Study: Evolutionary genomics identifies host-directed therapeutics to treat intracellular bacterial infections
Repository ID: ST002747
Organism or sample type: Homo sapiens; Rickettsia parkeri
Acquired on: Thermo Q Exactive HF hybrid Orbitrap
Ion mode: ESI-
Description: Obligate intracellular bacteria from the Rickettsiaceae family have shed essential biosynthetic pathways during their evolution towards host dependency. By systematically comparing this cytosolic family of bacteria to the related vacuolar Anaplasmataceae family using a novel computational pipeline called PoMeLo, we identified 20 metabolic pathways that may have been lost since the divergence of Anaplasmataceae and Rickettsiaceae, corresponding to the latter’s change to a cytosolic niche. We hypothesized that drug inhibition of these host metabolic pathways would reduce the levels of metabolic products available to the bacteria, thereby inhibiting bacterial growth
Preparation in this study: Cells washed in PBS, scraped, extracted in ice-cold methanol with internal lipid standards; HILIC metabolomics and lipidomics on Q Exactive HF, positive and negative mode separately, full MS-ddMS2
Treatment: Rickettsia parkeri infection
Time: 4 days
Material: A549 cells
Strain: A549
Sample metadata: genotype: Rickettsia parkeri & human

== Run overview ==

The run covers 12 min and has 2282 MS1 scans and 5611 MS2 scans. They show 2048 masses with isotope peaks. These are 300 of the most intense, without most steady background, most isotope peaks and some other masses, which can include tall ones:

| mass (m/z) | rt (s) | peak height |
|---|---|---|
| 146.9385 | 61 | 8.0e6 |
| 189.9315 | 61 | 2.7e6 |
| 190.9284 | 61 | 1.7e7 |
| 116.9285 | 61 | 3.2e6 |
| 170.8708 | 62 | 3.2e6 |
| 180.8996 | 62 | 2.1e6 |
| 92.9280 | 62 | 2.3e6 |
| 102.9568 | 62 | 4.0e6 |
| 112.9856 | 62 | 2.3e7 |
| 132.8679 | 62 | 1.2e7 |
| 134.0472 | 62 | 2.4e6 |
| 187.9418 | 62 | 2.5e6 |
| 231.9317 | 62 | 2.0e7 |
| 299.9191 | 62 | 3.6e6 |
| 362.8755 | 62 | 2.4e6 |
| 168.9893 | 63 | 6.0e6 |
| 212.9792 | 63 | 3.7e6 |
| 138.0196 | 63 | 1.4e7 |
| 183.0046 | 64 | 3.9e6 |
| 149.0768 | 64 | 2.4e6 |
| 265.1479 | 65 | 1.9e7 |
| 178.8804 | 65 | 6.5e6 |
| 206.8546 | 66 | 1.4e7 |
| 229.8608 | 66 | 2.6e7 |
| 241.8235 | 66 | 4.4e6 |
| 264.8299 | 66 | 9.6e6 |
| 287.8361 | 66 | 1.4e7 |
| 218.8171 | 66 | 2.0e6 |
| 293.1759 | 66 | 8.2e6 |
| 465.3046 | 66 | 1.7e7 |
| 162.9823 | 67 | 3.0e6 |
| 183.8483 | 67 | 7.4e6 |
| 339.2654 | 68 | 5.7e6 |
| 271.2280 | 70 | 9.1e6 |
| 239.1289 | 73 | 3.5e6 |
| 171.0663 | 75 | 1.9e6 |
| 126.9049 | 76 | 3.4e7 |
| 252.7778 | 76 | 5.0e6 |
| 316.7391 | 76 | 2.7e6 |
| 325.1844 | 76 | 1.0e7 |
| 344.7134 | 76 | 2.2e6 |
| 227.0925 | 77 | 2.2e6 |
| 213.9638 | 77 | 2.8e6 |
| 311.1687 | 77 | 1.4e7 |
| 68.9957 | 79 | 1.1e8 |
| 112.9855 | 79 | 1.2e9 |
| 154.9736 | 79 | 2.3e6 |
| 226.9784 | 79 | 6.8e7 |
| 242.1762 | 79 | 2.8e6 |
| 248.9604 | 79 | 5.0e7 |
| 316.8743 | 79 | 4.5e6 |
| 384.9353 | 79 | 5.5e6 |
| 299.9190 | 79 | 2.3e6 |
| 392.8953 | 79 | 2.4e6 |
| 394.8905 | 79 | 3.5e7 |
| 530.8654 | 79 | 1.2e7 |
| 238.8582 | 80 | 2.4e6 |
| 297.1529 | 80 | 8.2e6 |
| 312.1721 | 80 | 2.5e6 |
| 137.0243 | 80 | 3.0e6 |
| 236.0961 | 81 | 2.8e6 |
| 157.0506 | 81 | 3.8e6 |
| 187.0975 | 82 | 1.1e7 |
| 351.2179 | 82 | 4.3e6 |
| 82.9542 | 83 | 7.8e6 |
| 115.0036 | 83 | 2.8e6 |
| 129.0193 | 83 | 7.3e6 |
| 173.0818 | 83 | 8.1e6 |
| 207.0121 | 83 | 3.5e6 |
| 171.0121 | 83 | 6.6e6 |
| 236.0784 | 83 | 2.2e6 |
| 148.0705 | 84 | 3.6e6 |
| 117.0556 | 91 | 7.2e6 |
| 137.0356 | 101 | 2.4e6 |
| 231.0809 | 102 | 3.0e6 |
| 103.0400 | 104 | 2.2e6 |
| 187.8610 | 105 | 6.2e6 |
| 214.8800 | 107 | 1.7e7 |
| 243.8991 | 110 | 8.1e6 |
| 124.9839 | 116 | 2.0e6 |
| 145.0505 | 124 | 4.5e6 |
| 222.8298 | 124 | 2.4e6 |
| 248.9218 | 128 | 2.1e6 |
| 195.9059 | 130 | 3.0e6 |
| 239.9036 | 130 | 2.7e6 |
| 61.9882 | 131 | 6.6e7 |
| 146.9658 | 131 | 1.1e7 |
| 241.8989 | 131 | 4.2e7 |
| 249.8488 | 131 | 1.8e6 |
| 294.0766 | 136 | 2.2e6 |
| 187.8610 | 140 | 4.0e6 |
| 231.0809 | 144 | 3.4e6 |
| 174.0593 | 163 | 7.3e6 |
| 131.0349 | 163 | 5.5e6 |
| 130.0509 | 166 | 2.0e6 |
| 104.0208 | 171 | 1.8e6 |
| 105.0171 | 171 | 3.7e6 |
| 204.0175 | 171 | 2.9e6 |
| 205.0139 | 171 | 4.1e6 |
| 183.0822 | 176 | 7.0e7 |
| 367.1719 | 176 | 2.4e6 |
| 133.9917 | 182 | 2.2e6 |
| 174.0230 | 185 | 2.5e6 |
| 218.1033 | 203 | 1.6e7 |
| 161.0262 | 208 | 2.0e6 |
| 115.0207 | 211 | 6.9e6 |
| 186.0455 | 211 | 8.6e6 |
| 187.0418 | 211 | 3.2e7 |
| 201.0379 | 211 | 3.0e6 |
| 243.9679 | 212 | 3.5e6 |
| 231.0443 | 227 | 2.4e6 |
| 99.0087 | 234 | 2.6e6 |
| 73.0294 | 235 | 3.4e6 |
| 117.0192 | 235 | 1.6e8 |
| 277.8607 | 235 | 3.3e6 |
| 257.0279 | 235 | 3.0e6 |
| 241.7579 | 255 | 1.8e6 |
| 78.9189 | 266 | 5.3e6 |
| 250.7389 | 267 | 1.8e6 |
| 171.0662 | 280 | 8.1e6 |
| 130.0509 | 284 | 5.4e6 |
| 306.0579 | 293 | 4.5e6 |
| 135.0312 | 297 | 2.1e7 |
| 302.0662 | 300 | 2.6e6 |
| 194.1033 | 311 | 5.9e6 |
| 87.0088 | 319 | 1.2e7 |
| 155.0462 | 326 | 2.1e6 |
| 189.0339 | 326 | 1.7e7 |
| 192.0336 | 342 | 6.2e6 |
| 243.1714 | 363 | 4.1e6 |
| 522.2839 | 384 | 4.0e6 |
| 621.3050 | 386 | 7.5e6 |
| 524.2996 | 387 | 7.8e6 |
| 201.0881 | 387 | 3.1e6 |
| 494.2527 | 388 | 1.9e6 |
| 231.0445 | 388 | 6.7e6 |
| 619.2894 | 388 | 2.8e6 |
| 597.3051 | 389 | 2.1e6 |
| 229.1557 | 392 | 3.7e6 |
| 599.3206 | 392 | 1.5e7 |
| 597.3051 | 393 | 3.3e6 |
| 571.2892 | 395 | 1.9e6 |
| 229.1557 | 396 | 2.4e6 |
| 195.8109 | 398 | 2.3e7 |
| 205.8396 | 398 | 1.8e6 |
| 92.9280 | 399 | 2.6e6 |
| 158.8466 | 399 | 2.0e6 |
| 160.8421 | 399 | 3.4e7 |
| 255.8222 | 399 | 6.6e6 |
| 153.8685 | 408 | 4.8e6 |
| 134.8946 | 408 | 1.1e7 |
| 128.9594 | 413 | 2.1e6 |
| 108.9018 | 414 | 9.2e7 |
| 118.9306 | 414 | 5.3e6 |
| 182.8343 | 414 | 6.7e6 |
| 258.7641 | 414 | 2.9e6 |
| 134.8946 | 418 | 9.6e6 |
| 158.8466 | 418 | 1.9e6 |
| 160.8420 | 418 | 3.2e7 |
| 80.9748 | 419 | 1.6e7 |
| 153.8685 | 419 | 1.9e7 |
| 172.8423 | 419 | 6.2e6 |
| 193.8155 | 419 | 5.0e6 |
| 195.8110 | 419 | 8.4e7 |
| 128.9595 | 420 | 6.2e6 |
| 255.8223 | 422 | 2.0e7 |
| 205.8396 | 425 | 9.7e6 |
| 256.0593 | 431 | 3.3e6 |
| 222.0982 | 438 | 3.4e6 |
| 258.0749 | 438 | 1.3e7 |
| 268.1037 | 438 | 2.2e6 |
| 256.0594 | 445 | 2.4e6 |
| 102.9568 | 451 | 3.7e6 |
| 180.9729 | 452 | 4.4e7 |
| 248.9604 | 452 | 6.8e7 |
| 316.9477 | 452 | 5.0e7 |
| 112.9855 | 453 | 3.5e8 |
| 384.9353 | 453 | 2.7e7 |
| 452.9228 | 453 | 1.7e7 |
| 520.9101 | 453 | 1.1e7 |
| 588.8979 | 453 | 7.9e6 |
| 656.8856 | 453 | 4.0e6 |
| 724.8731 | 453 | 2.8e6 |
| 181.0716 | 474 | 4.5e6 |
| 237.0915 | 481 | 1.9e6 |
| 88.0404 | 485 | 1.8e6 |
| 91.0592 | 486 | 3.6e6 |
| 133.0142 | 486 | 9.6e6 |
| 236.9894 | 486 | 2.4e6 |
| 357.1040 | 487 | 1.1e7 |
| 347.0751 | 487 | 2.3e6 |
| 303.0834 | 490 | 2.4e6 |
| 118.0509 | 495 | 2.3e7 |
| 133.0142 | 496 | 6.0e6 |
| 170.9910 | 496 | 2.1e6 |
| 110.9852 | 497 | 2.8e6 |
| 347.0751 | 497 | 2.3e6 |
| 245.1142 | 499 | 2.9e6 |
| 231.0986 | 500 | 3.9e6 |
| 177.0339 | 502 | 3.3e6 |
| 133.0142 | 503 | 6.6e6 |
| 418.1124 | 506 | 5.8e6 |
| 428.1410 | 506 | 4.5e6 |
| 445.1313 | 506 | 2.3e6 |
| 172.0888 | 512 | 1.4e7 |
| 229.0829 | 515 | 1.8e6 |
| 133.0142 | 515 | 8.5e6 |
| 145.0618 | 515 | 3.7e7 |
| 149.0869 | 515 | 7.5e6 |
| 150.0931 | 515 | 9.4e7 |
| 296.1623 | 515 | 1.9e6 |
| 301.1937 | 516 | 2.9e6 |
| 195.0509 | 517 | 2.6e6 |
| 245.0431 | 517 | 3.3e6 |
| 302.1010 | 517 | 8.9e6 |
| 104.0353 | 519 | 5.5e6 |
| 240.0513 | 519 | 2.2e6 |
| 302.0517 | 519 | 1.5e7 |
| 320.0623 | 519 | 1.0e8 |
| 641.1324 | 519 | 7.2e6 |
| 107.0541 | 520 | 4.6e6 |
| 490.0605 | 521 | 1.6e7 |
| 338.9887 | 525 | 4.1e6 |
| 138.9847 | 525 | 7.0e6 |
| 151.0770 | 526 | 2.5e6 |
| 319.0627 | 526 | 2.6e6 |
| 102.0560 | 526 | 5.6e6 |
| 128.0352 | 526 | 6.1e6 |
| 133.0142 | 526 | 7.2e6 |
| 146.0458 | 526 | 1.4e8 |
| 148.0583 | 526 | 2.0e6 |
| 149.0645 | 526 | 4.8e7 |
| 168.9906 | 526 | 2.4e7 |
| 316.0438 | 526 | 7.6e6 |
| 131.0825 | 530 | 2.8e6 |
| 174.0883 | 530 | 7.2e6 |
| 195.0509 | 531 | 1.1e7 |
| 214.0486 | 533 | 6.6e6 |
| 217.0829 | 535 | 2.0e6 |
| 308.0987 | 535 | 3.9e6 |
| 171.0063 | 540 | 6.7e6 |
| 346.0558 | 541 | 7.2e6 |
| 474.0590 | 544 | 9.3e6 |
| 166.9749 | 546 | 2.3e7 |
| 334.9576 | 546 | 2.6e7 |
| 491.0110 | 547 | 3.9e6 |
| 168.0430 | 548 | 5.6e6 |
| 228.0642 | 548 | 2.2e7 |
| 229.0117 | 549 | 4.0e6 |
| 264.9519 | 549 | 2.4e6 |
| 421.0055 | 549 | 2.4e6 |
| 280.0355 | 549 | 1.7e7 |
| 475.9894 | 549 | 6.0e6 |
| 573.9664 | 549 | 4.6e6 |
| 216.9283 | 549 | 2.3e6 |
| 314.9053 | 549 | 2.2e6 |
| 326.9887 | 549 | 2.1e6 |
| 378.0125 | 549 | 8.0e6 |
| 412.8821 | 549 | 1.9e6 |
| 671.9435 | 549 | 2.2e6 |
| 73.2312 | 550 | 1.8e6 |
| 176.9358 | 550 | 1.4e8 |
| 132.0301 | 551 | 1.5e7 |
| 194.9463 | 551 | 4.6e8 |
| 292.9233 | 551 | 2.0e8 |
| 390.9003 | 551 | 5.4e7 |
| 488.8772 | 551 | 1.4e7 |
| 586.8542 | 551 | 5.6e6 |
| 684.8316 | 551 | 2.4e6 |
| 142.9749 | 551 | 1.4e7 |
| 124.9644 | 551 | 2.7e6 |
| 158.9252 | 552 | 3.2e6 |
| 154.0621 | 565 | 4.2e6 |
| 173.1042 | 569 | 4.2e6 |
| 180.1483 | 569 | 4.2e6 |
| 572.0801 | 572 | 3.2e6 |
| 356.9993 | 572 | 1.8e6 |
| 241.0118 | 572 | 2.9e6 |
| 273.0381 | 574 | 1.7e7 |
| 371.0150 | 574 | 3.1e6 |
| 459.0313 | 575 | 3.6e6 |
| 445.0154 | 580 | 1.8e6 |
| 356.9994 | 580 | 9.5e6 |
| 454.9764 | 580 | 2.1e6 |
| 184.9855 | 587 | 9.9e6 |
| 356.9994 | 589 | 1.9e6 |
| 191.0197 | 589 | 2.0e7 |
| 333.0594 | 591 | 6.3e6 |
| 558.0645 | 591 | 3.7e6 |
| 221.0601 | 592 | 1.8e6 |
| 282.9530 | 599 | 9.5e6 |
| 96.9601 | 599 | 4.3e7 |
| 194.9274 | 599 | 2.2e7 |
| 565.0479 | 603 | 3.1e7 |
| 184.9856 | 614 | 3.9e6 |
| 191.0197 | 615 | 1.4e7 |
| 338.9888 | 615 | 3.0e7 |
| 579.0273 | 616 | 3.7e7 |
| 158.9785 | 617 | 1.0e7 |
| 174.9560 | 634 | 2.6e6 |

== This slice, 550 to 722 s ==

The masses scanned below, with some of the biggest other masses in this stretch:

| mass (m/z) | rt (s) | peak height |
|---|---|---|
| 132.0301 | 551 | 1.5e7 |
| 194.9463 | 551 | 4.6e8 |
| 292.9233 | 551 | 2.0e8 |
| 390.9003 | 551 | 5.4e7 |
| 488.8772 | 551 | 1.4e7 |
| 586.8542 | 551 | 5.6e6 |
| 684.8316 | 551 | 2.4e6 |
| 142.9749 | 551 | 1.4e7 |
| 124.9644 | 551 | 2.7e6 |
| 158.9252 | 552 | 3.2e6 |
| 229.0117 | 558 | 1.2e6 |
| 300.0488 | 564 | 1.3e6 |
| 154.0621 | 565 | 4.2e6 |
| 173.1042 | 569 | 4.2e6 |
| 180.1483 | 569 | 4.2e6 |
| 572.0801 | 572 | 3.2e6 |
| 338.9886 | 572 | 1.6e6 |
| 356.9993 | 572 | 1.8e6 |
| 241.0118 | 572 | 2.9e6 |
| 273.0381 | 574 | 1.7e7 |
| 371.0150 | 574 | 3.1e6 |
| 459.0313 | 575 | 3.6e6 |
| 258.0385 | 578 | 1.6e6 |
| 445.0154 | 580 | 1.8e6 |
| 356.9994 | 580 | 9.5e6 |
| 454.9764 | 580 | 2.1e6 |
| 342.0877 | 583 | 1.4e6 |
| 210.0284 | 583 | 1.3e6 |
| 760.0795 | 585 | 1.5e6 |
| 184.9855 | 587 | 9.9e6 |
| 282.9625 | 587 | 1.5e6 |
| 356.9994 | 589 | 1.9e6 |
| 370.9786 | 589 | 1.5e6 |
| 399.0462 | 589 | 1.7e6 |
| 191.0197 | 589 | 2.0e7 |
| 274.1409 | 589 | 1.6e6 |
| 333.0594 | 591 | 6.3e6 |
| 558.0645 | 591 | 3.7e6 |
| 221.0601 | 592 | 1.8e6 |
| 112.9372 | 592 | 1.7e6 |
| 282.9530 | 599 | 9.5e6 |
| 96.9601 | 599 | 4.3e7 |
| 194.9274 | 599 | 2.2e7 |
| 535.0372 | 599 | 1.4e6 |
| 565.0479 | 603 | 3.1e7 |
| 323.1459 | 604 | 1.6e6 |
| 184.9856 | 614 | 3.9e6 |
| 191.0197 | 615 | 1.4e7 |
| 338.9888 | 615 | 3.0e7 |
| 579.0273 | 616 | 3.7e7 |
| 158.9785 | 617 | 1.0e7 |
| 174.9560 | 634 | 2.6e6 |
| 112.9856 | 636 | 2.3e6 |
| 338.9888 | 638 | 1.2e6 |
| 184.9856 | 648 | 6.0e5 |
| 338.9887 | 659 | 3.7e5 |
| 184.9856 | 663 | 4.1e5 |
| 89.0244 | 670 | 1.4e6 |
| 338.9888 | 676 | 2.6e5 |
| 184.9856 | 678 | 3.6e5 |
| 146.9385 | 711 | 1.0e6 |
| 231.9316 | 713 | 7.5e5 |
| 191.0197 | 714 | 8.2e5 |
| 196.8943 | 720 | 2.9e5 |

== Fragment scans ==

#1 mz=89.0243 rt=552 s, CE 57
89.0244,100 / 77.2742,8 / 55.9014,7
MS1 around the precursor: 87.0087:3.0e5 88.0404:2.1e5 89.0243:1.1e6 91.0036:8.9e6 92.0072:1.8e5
The ion is C3H5O3-. This scan alone may not settle the call.

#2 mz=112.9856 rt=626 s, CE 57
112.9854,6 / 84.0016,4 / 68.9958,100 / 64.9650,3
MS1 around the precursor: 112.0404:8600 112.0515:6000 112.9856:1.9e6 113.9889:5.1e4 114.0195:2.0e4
Likely formula C2HF3O2 ([M-H]-, ion C2F3O2-).
Structure candidates for C2HF3O2 [M-H]-, most likely first:
  Trifluoroacetic acid, O=C(O)C(F)(F)F (0.47)
  2,2-difluoro-2-hydroxyacetyl fluoride, O=C(F)C(O)(F)F (0.09)
  difluoromethyl carbonofluoridate, O=C(F)OC(F)F (0.06)
  other (0.38)
Peak assignments:
  112.9854 precursor
  68.9958 CF3- loss of CO2

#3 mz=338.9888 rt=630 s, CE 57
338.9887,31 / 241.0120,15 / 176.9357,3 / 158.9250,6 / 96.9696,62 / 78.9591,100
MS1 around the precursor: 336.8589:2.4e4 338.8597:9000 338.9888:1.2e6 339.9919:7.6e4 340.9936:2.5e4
Likely formula C6H14O12P2 ([M-H]-, ion C6H13O12P2-).
Peak assignments:
  338.9887 precursor
  241.0120 C6H10O8P- loss of H3PO4
  96.9696 H2O4P-
  78.9591 O3P-

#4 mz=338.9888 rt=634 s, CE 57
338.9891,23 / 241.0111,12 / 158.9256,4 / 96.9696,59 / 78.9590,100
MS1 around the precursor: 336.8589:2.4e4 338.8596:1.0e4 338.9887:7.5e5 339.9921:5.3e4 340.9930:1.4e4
Likely formula C6H14O12P2 ([M-H]-, ion C6H13O12P2-).
Peak assignments:
  338.9891 precursor
  241.0111 C6H10O8P- loss of H3PO4
  96.9696 H2O4P-
  78.9590 O3P-

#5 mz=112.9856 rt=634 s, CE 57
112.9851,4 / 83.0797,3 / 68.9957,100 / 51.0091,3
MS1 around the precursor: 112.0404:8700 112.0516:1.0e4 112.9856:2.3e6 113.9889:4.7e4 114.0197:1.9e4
Likely formula C2HF3O2 ([M-H]-, ion C2F3O2-).
Structure candidates for C2HF3O2 [M-H]-, most likely first:
  Trifluoroacetic acid, O=C(O)C(F)(F)F (0.47)
  2,2-difluoro-2-hydroxyacetyl fluoride, O=C(F)C(O)(F)F (0.08)
  fluoro 2,2-difluoroacetate, O=C(OF)C(F)F (0.04)
  other (0.41)
Peak assignments:
  112.9851 precursor
  68.9957 CF3- loss of CO2

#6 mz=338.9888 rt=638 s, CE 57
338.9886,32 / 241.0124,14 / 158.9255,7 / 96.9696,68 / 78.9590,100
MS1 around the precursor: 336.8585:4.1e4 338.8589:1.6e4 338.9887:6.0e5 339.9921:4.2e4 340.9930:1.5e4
Likely formula C6H14O12P2 ([M-H]-, ion C6H13O12P2-). Likely class: Organooxygen compounds.
Peak assignments:
  338.9886 precursor
  241.0124 C6H10O8P- loss of H3PO4
  96.9696 H2O4P-
  78.9590 O3P-

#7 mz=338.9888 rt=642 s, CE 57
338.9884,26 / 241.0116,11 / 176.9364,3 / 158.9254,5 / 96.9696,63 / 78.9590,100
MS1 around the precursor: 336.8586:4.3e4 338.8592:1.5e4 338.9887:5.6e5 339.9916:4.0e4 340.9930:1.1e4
Likely formula C6H14O12P2 ([M-H]-, ion C6H13O12P2-).
Peak assignments:
  338.9884 precursor
  241.0116 C6H10O8P- loss of H3PO4
  96.9696 H2O4P-
  78.9590 O3P-

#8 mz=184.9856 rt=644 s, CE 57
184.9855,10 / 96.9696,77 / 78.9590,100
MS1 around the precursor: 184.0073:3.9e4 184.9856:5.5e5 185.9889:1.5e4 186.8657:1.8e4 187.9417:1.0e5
Likely formula C3H7O7P ([M-H]-, ion C3H6O7P-).
Structure candidates for C3H7O7P [M-H]-, most likely first:
  3-phosphoglyceric acid, O=C(O)C(O)COP(=O)(O)O (0.14)
  2-phosphoglyceric acid, O=C(O)C(CO)OP(=O)(O)O (0.08)
  other (0.78)
Peak assignments:
  184.9855 precursor
  96.9696 H2O4P- loss of C3H4O3
  78.9590 O3P- loss of C3H6O4

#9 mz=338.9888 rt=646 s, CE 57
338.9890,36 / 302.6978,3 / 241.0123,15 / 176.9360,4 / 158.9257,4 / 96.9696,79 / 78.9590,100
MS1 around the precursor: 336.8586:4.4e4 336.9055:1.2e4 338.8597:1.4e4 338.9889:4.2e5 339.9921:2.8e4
Likely formula C6H14O12P2 ([M-H]-, ion C6H13O12P2-). Likely class: Organooxygen compounds.
Peak assignments:
  338.9890 precursor
  241.0123 C6H10O8P- loss of H3PO4
  96.9696 H2O4P-
  78.9590 O3P-

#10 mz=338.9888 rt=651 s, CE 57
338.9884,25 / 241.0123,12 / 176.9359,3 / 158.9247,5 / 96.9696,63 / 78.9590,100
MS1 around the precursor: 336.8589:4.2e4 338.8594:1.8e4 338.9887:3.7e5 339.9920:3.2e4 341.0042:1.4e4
Likely formula C6H14O12P2 ([M-H]-, ion C6H13O12P2-).
Peak assignments:
  338.9884 precursor
  241.0123 C6H10O8P- loss of H3PO4
  96.9696 H2O4P-
  78.9590 O3P-

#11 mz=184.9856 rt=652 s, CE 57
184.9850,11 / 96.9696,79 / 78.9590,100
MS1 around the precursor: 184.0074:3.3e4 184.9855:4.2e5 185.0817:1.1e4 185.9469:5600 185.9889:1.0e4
Likely formula C3H7O7P ([M-H]-, ion C3H6O7P-).
Peak assignments:
  184.9850 precursor
  96.9696 H2O4P- loss of C3H4O3
  78.9590 O3P- loss of C3H6O4

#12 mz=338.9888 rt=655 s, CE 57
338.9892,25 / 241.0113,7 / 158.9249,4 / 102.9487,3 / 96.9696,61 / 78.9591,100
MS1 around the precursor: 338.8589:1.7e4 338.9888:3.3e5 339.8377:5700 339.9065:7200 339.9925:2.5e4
Likely formula C6H14O12P2 ([M-H]-, ion C6H13O12P2-).
Peak assignments:
  338.9892 precursor
  241.0113 C6H10O8P- loss of H3PO4
  96.9696 H2O4P-
  78.9591 O3P-

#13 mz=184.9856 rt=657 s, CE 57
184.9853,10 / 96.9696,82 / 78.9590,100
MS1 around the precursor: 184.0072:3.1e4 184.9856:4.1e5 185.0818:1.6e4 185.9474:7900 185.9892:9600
Likely formula C3H7O7P ([M-H]-, ion C3H6O7P-).
Structure candidates for C3H7O7P [M-H]-, most likely first:
  3-phosphoglyceric acid, O=C(O)C(O)COP(=O)(O)O (0.20)
  2-phosphoglyceric acid, O=C(O)C(CO)OP(=O)(O)O (0.12)
  other (0.68)
Peak assignments:
  184.9853 precursor
  96.9696 H2O4P- loss of C3H4O3
  78.9590 O3P- loss of C3H6O4

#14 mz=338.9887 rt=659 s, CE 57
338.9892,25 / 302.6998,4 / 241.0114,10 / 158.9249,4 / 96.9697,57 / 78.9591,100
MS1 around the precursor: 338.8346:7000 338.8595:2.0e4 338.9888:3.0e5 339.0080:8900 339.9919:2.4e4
Likely formula C6H14O12P2 ([M-H]-, ion C6H13O12P2-).
Peak assignments:
  338.9892 precursor
  241.0114 C6H10O8P- loss of H3PO4
  96.9697 H2O4P-
  78.9591 O3P-

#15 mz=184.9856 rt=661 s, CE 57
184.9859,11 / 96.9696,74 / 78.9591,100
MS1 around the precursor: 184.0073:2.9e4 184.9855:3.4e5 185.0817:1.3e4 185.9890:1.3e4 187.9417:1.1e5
Likely formula C3H7O7P ([M-H]-, ion C3H6O7P-).
Structure candidates for C3H7O7P [M-H]-, most likely first:
  3-phosphoglyceric acid, O=C(O)C(O)COP(=O)(O)O (0.21)
  2-phosphoglyceric acid, O=C(O)C(CO)OP(=O)(O)O (0.13)
  other (0.66)
Peak assignments:
  184.9859 precursor
  96.9696 H2O4P- loss of C3H4O3
  78.9591 O3P- loss of C3H6O4

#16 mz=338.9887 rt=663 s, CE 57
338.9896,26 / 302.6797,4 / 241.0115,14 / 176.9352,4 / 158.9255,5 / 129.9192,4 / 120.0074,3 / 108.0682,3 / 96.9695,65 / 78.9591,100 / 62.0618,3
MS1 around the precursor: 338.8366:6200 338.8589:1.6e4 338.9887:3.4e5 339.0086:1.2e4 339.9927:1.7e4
Likely formula C6H14O12P2 ([M-H]-, ion C6H13O12P2-).
Peak assignments:
  338.9896 precursor
  241.0115 C6H10O8P- loss of H3PO4
  96.9695 H2O4P-
  78.9591 O3P-

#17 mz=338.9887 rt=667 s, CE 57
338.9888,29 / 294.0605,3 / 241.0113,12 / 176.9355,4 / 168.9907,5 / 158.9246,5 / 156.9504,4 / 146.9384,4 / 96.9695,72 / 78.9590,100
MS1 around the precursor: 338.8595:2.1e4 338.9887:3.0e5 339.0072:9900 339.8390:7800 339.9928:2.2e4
Likely formula C6H14O12P2 ([M-H]-, ion C6H13O12P2-).
Peak assignments:
  338.9888 precursor
  241.0113 C6H10O8P- loss of H3PO4
  168.9907 C3H6O6P- loss of C3H7O6P
  96.9695 H2O4P-
  78.9590 O3P-

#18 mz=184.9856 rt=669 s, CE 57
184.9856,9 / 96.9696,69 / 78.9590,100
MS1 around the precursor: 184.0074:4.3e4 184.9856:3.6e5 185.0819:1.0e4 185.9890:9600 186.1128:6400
Likely formula C3H7O7P ([M-H]-, ion C3H6O7P-).
Structure candidates for C3H7O7P [M-H]-, most likely first:
  3-phosphoglyceric acid, O=C(O)C(O)COP(=O)(O)O (0.38)
  2-phosphoglyceric acid, O=C(O)C(CO)OP(=O)(O)O (0.20)
  phosphono 2,3-dihydroxypropanoate, O=C(OP(=O)(O)O)C(O)CO (0.06)
  other (0.36)
Peak assignments:
  184.9856 precursor
  96.9696 H2O4P- loss of C3H4O3
  78.9590 O3P- loss of C3H6O4

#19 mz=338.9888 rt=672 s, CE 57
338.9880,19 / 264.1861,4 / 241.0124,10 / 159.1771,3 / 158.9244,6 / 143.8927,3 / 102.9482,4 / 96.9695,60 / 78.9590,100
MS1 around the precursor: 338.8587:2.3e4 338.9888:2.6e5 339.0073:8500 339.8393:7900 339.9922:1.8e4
Likely formula C6H14O12P2 ([M-H]-, ion C6H13O12P2-).
Peak assignments:
  338.9880 precursor
  241.0124 C6H10O8P- loss of H3PO4
  96.9695 H2O4P-
  78.9590 O3P-

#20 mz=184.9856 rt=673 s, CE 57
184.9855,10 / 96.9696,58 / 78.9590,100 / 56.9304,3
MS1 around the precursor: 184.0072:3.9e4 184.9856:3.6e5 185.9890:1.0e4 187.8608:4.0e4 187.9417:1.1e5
Likely formula C3H7O7P ([M-H]-, ion C3H6O7P-).
Structure candidates for C3H7O7P [M-H]-, most likely first:
  3-phosphoglyceric acid, O=C(O)C(O)COP(=O)(O)O (0.14)
  2-phosphoglyceric acid, O=C(O)C(CO)OP(=O)(O)O (0.07)
  other (0.79)
Peak assignments:
  184.9855 precursor
  96.9696 H2O4P- loss of C3H4O3
  78.9590 O3P- loss of C3H6O4

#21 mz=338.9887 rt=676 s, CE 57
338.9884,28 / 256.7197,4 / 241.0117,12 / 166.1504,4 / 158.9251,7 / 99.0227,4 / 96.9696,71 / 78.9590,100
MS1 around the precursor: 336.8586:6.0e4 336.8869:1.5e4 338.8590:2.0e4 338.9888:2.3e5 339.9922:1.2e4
Likely formula C6H14O12P2 ([M-H]-, ion C6H13O12P2-).
Peak assignments:
  338.9884 precursor
  241.0117 C6H10O8P- loss of H3PO4
  96.9696 H2O4P-
  78.9590 O3P-

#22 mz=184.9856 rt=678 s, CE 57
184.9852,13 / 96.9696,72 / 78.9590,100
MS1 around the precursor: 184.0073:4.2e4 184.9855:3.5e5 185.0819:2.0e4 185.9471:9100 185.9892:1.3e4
Likely formula C3H7O7P ([M-H]-, ion C3H6O7P-).
Structure candidates for C3H7O7P [M-H]-, most likely first:
  3-phosphoglyceric acid, O=C(O)C(O)COP(=O)(O)O (0.14)
  2-phosphoglyceric acid, O=C(O)C(CO)OP(=O)(O)O (0.09)
  phosphono 2,3-dihydroxypropanoate, O=C(OP(=O)(O)O)C(O)CO (0.03)
  other (0.74)
Peak assignments:
  184.9852 precursor
  96.9696 H2O4P- loss of C3H4O3
  78.9590 O3P- loss of C3H6O4

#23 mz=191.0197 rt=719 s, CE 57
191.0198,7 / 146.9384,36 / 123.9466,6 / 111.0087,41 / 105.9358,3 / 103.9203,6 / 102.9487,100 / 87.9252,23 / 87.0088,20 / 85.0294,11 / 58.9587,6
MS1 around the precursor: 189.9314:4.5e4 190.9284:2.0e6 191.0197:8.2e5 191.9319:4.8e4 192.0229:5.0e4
The ion is C6H7O7-. Some main peaks are unassigned, so the spectrum may be mixed. The spectrum may be mixed.

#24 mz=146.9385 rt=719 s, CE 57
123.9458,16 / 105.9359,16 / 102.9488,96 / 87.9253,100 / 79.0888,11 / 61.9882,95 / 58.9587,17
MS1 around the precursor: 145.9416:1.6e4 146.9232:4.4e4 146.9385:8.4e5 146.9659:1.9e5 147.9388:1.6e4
Reads as inorganic or metal-containing ion.

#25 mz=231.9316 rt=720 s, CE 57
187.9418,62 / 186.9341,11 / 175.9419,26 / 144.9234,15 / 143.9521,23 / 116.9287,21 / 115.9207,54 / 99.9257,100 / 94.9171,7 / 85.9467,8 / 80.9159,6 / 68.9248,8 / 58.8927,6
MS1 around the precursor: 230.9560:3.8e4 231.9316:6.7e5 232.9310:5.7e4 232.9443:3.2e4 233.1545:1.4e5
Reads as inorganic or metal-containing ion.

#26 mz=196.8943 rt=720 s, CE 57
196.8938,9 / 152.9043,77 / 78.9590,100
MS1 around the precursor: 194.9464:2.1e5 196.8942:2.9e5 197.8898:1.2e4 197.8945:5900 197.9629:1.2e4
Reads as inorganic or metal-containing ion. This scan alone may not settle the call.

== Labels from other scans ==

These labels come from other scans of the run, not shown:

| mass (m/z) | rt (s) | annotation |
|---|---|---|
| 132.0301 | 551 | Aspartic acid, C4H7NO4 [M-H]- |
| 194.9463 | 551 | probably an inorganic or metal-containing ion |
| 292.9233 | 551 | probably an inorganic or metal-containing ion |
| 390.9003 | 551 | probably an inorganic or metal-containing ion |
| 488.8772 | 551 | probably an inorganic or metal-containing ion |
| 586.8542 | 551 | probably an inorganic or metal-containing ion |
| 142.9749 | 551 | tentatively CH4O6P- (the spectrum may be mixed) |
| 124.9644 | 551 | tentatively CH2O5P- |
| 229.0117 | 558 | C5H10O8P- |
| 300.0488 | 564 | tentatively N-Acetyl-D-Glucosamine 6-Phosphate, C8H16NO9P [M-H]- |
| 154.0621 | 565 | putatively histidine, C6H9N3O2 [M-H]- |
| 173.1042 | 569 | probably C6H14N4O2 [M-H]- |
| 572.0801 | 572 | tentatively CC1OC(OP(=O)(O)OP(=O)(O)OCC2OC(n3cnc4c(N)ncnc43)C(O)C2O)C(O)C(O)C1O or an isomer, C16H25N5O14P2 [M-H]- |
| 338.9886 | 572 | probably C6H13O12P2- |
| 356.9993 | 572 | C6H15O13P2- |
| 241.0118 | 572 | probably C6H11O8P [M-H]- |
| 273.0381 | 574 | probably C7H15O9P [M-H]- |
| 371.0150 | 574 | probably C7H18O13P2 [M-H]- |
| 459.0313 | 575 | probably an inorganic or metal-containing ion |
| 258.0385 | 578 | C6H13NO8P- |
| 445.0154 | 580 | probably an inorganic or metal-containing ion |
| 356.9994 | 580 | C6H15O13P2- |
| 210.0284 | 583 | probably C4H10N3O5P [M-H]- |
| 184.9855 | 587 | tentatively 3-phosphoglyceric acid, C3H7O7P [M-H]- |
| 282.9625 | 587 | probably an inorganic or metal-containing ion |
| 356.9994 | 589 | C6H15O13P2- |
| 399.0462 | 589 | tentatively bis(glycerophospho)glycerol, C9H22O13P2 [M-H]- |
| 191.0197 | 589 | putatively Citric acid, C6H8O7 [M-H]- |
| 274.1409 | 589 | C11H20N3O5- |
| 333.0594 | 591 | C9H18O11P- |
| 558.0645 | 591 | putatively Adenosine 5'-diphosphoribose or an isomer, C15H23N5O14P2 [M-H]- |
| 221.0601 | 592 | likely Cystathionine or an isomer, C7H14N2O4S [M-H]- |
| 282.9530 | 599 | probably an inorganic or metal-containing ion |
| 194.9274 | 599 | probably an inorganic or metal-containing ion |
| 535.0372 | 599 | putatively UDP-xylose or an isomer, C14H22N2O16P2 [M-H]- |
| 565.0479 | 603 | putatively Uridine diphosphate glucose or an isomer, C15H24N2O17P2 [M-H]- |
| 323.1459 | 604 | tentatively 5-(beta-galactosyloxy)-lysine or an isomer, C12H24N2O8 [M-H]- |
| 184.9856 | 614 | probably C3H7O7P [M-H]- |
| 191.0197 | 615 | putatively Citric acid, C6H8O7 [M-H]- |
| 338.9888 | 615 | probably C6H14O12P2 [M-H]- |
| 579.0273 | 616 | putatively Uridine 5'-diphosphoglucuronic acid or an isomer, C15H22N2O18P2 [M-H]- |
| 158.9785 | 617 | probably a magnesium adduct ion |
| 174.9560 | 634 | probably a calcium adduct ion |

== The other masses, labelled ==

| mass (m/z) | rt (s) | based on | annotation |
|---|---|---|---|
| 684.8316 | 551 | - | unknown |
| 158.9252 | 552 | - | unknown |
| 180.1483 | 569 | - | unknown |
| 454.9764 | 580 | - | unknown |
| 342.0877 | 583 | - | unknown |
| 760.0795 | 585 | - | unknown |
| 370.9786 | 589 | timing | probably [2M-H]- of the molecule that gives 184.9855 (tentatively 3-phosphoglyceric acid) |
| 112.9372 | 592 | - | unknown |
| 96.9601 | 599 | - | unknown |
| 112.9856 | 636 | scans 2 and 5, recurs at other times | probably C2HF3O2 [M-H]- (perhaps background, or a peak's tail) |
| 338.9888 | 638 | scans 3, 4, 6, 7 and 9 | probably C6H14O12P2 [M-H]- |
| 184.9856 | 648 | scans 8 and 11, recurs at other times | probably C3H7O7P [M-H]- (perhaps background, or a peak's tail) |
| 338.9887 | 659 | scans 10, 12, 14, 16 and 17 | probably C6H14O12P2 [M-H]- |
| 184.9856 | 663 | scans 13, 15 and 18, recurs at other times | probably C3H7O7P [M-H]- (perhaps background, or a peak's tail) |
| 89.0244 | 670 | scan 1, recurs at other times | probably C3H5O3- (perhaps background, or a peak's tail) |
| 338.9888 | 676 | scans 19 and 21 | probably C6H14O12P2 [M-H]- |
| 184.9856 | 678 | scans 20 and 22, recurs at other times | probably C3H7O7P [M-H]- (perhaps background, or a peak's tail) |
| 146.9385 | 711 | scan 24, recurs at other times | probably an inorganic or metal-containing ion (perhaps background, or a peak's tail) |
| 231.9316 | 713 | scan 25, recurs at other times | probably an inorganic or metal-containing ion (perhaps background, or a peak's tail) |
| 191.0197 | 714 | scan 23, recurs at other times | probably C6H7O7- (the spectrum may be mixed) (perhaps background, or a peak's tail) |
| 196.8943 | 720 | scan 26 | probably an inorganic or metal-containing ion |

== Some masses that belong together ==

- At 587 s, 2 masses probably come from one molecule, tentatively 3-phosphoglyceric acid (C3H7O7P): 184.9855 [M-H]- and 370.9786 [2M-H]-.